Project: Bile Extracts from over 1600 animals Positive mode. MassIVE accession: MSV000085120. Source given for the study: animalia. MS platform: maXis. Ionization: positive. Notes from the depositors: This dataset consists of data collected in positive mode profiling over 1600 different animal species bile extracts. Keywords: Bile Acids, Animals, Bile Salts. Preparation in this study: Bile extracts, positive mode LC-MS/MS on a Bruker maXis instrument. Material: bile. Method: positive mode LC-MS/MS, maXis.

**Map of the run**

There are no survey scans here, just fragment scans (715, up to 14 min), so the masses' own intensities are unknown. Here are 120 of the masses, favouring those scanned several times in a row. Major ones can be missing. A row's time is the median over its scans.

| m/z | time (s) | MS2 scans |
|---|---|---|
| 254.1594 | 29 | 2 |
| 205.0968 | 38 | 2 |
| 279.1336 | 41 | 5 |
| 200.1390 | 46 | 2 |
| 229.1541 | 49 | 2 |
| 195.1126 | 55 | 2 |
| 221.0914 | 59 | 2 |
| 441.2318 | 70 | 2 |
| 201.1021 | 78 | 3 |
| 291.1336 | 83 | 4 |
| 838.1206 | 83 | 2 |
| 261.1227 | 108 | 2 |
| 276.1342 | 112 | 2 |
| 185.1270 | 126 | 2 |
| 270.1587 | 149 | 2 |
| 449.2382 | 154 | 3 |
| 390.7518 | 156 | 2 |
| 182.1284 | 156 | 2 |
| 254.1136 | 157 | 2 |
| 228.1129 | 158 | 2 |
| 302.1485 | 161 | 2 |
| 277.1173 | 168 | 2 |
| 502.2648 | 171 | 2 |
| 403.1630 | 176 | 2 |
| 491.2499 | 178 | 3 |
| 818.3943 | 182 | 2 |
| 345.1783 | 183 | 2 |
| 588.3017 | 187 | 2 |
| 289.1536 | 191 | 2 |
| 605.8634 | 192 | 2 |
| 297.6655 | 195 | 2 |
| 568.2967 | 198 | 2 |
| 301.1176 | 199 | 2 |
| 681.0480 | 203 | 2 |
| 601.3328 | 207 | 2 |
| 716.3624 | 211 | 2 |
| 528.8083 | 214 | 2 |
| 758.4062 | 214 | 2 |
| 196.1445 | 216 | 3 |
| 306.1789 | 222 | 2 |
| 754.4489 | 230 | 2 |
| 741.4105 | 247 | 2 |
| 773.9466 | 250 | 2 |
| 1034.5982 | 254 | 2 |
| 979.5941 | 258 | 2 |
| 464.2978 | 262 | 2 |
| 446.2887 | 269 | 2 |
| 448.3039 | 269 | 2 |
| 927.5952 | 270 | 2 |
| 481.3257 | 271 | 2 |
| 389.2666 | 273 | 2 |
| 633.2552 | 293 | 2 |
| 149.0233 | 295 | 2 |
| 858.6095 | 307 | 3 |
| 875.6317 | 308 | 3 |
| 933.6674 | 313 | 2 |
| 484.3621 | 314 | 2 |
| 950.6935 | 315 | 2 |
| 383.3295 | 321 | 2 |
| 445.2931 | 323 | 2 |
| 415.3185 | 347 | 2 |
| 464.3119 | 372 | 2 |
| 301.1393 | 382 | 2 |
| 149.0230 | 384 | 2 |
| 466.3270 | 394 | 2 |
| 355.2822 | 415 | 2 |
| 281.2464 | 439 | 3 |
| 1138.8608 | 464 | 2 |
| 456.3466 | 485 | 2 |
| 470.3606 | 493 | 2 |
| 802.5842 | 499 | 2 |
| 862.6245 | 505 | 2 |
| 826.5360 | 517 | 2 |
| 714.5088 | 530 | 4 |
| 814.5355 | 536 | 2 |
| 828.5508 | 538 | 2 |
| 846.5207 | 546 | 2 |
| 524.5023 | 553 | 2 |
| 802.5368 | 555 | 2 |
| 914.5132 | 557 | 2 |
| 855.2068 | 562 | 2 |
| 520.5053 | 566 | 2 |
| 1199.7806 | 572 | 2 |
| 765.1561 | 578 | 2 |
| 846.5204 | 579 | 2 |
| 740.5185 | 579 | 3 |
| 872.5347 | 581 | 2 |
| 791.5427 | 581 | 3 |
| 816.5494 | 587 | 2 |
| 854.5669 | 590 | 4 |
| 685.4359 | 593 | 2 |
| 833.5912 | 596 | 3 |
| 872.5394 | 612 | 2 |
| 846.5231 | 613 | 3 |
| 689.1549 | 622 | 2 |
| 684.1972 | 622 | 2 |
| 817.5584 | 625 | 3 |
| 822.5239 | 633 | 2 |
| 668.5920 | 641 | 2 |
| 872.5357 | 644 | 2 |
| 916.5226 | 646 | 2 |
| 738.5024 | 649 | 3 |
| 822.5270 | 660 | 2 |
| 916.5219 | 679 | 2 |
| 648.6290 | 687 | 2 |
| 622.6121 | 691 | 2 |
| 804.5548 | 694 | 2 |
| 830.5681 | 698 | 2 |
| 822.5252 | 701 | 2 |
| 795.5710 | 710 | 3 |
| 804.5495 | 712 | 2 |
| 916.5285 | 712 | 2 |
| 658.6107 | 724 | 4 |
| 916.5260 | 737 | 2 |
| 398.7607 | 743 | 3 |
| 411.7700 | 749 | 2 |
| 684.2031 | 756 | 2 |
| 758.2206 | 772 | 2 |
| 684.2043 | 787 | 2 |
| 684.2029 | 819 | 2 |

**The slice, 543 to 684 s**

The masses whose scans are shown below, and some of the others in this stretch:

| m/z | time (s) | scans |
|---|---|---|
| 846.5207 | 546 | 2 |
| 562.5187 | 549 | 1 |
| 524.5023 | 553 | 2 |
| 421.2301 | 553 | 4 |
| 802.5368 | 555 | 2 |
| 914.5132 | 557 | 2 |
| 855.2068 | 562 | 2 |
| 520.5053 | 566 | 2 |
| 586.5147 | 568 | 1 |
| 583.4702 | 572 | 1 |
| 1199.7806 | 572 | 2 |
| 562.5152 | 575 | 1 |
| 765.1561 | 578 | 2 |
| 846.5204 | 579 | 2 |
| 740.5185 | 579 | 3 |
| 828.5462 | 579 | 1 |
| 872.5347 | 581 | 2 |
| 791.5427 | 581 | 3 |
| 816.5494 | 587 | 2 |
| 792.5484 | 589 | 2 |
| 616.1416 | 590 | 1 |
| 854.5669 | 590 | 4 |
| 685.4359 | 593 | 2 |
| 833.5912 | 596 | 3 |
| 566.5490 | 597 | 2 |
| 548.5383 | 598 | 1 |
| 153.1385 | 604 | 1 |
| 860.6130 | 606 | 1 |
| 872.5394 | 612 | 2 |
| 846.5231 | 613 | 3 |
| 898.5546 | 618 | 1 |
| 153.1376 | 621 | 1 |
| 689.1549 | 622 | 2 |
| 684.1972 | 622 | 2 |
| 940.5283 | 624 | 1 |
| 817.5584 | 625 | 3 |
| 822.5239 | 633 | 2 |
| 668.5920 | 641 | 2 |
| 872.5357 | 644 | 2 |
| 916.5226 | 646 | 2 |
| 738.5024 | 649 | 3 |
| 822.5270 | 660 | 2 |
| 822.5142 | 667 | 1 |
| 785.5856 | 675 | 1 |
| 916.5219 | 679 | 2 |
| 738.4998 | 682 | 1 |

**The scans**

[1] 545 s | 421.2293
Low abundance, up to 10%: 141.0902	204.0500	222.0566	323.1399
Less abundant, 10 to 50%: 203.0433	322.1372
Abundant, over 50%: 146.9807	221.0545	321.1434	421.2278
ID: Ion formula C18H39NaO7P+; adduct and structure open. Class: Organic phosphoric acids and derivatives.
Peak assignments:
421.2278 C18H39NaO7P+ (precursor)
321.1434 C12H27NaO6P+
203.0433 C6H13NaO4P+
146.9807 C2H5NaO4P+
141.0902 C8H13O2+

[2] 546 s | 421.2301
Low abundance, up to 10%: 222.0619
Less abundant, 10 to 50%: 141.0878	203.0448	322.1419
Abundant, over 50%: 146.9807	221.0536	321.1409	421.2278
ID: Ion formula C18H39NaO7P+; adduct and structure open. Class: Organic phosphoric acids and derivatives.
Peak assignments:
421.2278 C18H39NaO7P+ (precursor)
321.1409 C12H27NaO6P+
221.0536 C6H15NaO5P+
146.9807 C2H5NaO4P+
141.0878 C6H14NaO2+

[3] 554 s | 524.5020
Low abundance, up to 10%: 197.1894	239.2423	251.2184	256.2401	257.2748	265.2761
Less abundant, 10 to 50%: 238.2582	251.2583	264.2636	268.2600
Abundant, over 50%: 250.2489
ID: Ion formula C33H66NO3+; adduct and structure open. This scan alone may not settle the call. Much of the strong signal is not assigned to this ion.

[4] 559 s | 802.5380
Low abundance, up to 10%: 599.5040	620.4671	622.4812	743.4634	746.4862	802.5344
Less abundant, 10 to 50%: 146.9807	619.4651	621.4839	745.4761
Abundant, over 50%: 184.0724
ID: Ion formula C44H78NNaO8P+; adduct and structure open. Class: Glycerophospholipids.
Peak assignments:
802.5344 C44H78NNaO8P+ (precursor)
745.4761 C41H71NaO8P+
743.4634 C41H69NaO8P+
146.9807 C2H5NaO4P+

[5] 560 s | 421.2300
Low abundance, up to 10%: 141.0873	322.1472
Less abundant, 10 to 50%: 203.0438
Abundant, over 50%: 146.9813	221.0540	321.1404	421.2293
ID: Ion C18H39NaO7P+, likely [M+Na]+ of C18H39O7P; structure open. Class: Organic phosphoric acids and derivatives.
Peak assignments:
421.2293 C18H39NaO7P+ (precursor)
321.1404 C12H27NaO6P+
221.0540 C6H15NaO5P+
203.0438 C6H13NaO4P+
146.9813 C2H5NaO4P+
141.0873 C6H14NaO2+
Structure candidates for C18H39O7P [M+Na]+, most likely first:
Tri(butoxyethyl)phosphate, CCCCOCCOP(=O)(OCCOCCCC)OCCOCCCC, p=17%
something else, p=83%

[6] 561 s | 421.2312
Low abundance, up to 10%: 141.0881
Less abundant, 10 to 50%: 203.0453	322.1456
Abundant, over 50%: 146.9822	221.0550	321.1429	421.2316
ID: Ion C18H39NaO7P+, likely [M+Na]+ of C18H39O7P; structure open. Class: Organic phosphoric acids and derivatives.
Peak assignments:
421.2316 C18H39NaO7P+ (precursor)
321.1429 C12H27NaO6P+
141.0881 C6H14NaO2+
Structure candidates for C18H39O7P [M+Na]+, most likely first:
Tri(butoxyethyl)phosphate, CCCCOCCOP(=O)(OCCOCCCC)OCCOCCCC, p=17%
something else, p=83%

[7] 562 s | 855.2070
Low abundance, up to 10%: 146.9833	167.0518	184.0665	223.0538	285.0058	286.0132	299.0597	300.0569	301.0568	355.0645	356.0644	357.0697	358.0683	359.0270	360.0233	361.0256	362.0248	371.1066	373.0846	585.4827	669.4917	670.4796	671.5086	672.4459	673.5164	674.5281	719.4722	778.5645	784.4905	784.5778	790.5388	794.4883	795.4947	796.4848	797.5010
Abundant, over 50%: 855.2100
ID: Ion formula probably C42H40NaO18+. This scan alone may not settle the call.

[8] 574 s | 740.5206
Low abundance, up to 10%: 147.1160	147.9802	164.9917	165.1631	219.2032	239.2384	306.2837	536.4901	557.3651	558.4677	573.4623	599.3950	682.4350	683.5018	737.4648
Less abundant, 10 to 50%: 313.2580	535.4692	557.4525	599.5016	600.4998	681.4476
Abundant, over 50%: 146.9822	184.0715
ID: Ion formula probably C41H75NO8P+.
Peak assignments:
683.5018 C39H72O7P+
682.4350 C37H65NO8P+
681.4476 C38H66O8P+
600.4998 C38H66NO4+
599.5016 C39H67O4+
557.4525 C36H61O4+
535.4692 C34H63O4+
239.2384 C16H31O+
184.0715 C5H15NO4P+
165.1631 C12H21+
147.9802 C3H3NO4P+
147.1160 C11H15+
146.9822 C4H4O4P+

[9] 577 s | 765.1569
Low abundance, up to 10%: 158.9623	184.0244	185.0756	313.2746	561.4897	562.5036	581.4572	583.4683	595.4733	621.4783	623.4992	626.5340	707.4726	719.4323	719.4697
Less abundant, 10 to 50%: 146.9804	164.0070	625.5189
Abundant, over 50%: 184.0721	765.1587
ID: Likely siloxane background ion. This scan alone may not settle the call.

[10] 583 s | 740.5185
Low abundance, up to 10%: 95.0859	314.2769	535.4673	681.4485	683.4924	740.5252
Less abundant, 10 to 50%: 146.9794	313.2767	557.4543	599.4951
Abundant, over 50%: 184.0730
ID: Ion formula probably C41H75NO8P+. Class: Glycerophospholipids.
Peak assignments:
740.5252 C41H75NO8P+ (precursor)
683.4924 C39H72O7P+
681.4485 C38H66O8P+
557.4543 C36H61O4+
184.0730 C5H15NO4P+
95.0859 C7H11+

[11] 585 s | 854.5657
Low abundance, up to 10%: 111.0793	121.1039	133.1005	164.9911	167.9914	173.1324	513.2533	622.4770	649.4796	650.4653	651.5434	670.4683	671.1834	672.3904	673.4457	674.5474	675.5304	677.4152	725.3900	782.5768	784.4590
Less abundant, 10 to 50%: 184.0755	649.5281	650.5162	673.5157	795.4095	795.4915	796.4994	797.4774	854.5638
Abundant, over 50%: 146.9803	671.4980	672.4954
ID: Ion C48H82NNaO8P+, likely [M+Na]+ of C48H82NO8P; structure open. Class: Glycerophospholipids.
Peak assignments:
854.5638 C48H82NNaO8P+ (precursor)
795.4915 C45H73NaO8P+
513.2533 C24H43NaO8P+
184.0755 C12H10NO+
173.1324 C13H17+
164.9911 C2H7NaO5P+
146.9803 C2H5NaO4P+
133.1005 C10H13+
111.0793 C7H11O+

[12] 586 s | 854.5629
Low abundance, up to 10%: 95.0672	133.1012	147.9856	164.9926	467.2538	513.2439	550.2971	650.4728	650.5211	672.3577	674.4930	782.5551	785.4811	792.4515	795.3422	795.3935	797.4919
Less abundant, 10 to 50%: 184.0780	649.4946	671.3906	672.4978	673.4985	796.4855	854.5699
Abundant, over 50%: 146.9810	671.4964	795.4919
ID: Ion C48H82NNaO8P+, likely [M+Na]+ of C48H82NO8P; structure open. Class: Glycerophospholipids.
Peak assignments:
854.5699 C48H82NNaO8P+ (precursor)
796.4855 C44H72NNaO8P+
795.4919 C45H73NaO8P+
672.3577 C35H56NNaO8P+
146.9810 C2H5NaO4P+
133.1012 C10H13+

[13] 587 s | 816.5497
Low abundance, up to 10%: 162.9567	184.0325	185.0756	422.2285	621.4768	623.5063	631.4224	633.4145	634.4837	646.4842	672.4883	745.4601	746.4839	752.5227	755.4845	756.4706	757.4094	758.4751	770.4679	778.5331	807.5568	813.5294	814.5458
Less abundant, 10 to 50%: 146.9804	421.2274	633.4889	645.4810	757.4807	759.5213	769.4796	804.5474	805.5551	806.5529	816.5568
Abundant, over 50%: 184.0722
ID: Ion formula probably C47H79NO8P+.
Peak assignments:
816.5568 C47H79NO8P+ (precursor)
778.5331 C44H77NO8P+
758.4751 C43H69NO8P+
757.4807 C44H70O8P+
752.5227 C42H75NO8P+
746.4839 C46H69NO5P+
623.5063 C41H67O4+
184.0722 C5H15NO4P+

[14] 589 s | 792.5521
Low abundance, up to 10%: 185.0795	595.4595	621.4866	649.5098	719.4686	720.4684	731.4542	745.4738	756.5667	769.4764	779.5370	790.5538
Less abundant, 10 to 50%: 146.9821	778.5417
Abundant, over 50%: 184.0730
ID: Ion C45H79NO8P+, likely [M+H]+ of C45H78NO8P; structure open. Class: Glycerophospholipids.
Peak assignments:
778.5417 C44H77NO8P+
719.4686 C41H68O8P+
185.0795 C9H13O4+
184.0730 C5H15NO4P+
146.9821 C4H4O4P+

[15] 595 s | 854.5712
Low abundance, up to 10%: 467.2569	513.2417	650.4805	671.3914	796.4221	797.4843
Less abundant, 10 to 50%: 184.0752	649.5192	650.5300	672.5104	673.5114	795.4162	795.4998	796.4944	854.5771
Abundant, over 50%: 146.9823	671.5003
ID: Ion C48H82NNaO8P+, likely [M+Na]+ of C48H82NO8P; structure open. Class: Glycerophospholipids.
Peak assignments:
184.0752 C12H10NO+

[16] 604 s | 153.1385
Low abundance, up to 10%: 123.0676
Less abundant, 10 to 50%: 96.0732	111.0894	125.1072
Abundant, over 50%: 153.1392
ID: Ion formula probably C9H17N2+.

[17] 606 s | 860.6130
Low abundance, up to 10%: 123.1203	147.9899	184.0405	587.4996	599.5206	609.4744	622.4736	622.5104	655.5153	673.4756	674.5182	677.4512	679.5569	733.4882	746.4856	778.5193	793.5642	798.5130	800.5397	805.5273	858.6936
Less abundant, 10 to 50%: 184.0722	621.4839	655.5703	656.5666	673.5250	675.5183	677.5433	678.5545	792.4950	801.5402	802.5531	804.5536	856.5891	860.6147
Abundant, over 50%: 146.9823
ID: Likely the lipid PC 42:7 (C50H86NO8P, [M+H]+).
Peak assignments:
860.6147 C50H87NO8P+ (precursor)
804.5536 C46H79NO8P+
801.5402 C47H78O8P+
793.5642 C46H82O8P+
677.4512 C39H66O7P+
674.5182 C41H73NO4P+
673.4756 C37H70O8P+
656.5666 C39H79NO4P+
587.4996 C38H67O4+
184.0722 C5H15NO4P+
184.0405 C11H6NO2+
146.9823 C4H4O4P+

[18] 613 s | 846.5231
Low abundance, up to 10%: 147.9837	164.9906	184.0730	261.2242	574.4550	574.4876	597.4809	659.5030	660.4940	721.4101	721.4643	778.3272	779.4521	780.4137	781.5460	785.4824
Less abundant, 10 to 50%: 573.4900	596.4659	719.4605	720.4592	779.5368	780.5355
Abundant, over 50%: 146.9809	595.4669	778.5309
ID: Ion formula probably C45H78NNaO10P+. Another ion of the same compound would help confirm this.
Peak assignments:
721.4101 C39H62O10P+
573.4900 C37H65O4+
164.9906 C2H7NaO5P+
146.9809 C2H5NaO4P+

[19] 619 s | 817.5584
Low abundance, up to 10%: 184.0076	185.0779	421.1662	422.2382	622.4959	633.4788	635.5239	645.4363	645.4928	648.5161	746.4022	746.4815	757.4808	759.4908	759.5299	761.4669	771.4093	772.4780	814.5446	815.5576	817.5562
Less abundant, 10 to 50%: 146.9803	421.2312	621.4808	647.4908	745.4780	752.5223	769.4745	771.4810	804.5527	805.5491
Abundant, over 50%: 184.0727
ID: Ion formula probably C47H79NO8P+.

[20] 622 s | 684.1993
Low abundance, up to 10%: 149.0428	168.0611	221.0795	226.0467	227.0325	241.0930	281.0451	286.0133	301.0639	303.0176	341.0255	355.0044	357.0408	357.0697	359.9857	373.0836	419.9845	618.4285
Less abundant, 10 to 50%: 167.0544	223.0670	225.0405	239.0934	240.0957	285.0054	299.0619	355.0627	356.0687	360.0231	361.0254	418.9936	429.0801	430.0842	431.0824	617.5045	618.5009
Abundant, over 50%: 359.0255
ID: Likely siloxane background ion.

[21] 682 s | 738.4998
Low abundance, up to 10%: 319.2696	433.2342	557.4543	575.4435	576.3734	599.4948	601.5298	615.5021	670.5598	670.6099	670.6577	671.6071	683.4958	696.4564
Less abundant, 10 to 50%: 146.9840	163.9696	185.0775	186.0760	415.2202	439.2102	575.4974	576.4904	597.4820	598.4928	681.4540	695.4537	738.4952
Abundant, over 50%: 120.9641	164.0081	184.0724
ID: Ion formula probably C39H74NNaO8P+.
Peak assignments:
738.4952 C39H74NNaO8P+ (precursor)
695.4537 C37H69NaO8P+
601.5298 C36H74O4P+
597.4820 C37H66NaO4+
576.3734 C31H56NNaO5P+
164.0081 C2H8NNaO4P+
146.9840 C4H4O4P+

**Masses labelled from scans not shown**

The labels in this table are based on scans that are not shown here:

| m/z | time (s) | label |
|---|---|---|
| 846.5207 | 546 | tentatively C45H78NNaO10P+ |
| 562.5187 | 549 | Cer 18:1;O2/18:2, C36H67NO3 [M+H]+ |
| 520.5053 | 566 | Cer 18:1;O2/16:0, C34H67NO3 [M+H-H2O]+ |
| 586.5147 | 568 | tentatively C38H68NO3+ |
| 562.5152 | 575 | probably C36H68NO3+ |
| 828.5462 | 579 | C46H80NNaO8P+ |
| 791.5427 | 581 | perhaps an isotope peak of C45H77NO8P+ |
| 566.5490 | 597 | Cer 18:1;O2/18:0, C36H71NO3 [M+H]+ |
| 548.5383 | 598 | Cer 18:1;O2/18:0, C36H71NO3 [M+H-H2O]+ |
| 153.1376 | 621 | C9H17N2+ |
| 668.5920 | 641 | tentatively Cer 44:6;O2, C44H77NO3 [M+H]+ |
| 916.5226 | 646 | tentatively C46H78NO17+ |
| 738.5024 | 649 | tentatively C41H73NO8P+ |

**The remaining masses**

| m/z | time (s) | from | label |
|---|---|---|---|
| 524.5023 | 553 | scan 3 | probably C33H66NO3+ (the spectrum may be mixed) |
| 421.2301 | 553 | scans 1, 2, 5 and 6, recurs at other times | probably C18H39O7P [M+Na]+ (perhaps background, or a peak's tail) |
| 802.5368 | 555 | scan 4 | C44H78NNaO8P+ |
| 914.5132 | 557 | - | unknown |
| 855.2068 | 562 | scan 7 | tentatively C42H40NaO18+ |
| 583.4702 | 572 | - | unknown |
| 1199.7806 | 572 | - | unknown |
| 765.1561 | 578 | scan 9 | probably a siloxane background ion |
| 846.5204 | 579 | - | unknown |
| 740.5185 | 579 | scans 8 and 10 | tentatively C41H75NO8P+ |
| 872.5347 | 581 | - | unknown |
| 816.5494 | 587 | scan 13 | tentatively C47H79NO8P+ |
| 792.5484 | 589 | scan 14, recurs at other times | probably C45H78NO8P [M+H]+ (perhaps background, or a peak's tail) |
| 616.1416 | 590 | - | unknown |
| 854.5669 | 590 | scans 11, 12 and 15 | probably C48H82NO8P [M+Na]+ |
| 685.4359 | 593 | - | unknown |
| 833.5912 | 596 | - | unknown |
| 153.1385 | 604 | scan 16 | tentatively C9H17N2+ |
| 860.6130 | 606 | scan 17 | likely PC 42:7, C50H86NO8P [M+H]+ |
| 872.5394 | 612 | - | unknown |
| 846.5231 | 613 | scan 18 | tentatively C45H78NNaO10P+ |
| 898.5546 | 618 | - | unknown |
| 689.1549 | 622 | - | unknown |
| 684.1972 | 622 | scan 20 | probably a siloxane background ion |
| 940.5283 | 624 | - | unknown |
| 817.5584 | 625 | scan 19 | perhaps an isotope peak of C47H79NO8P+ |
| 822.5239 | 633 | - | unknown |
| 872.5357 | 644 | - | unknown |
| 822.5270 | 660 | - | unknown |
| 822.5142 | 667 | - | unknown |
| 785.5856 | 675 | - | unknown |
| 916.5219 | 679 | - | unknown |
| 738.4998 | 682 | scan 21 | tentatively C39H74NNaO8P+ |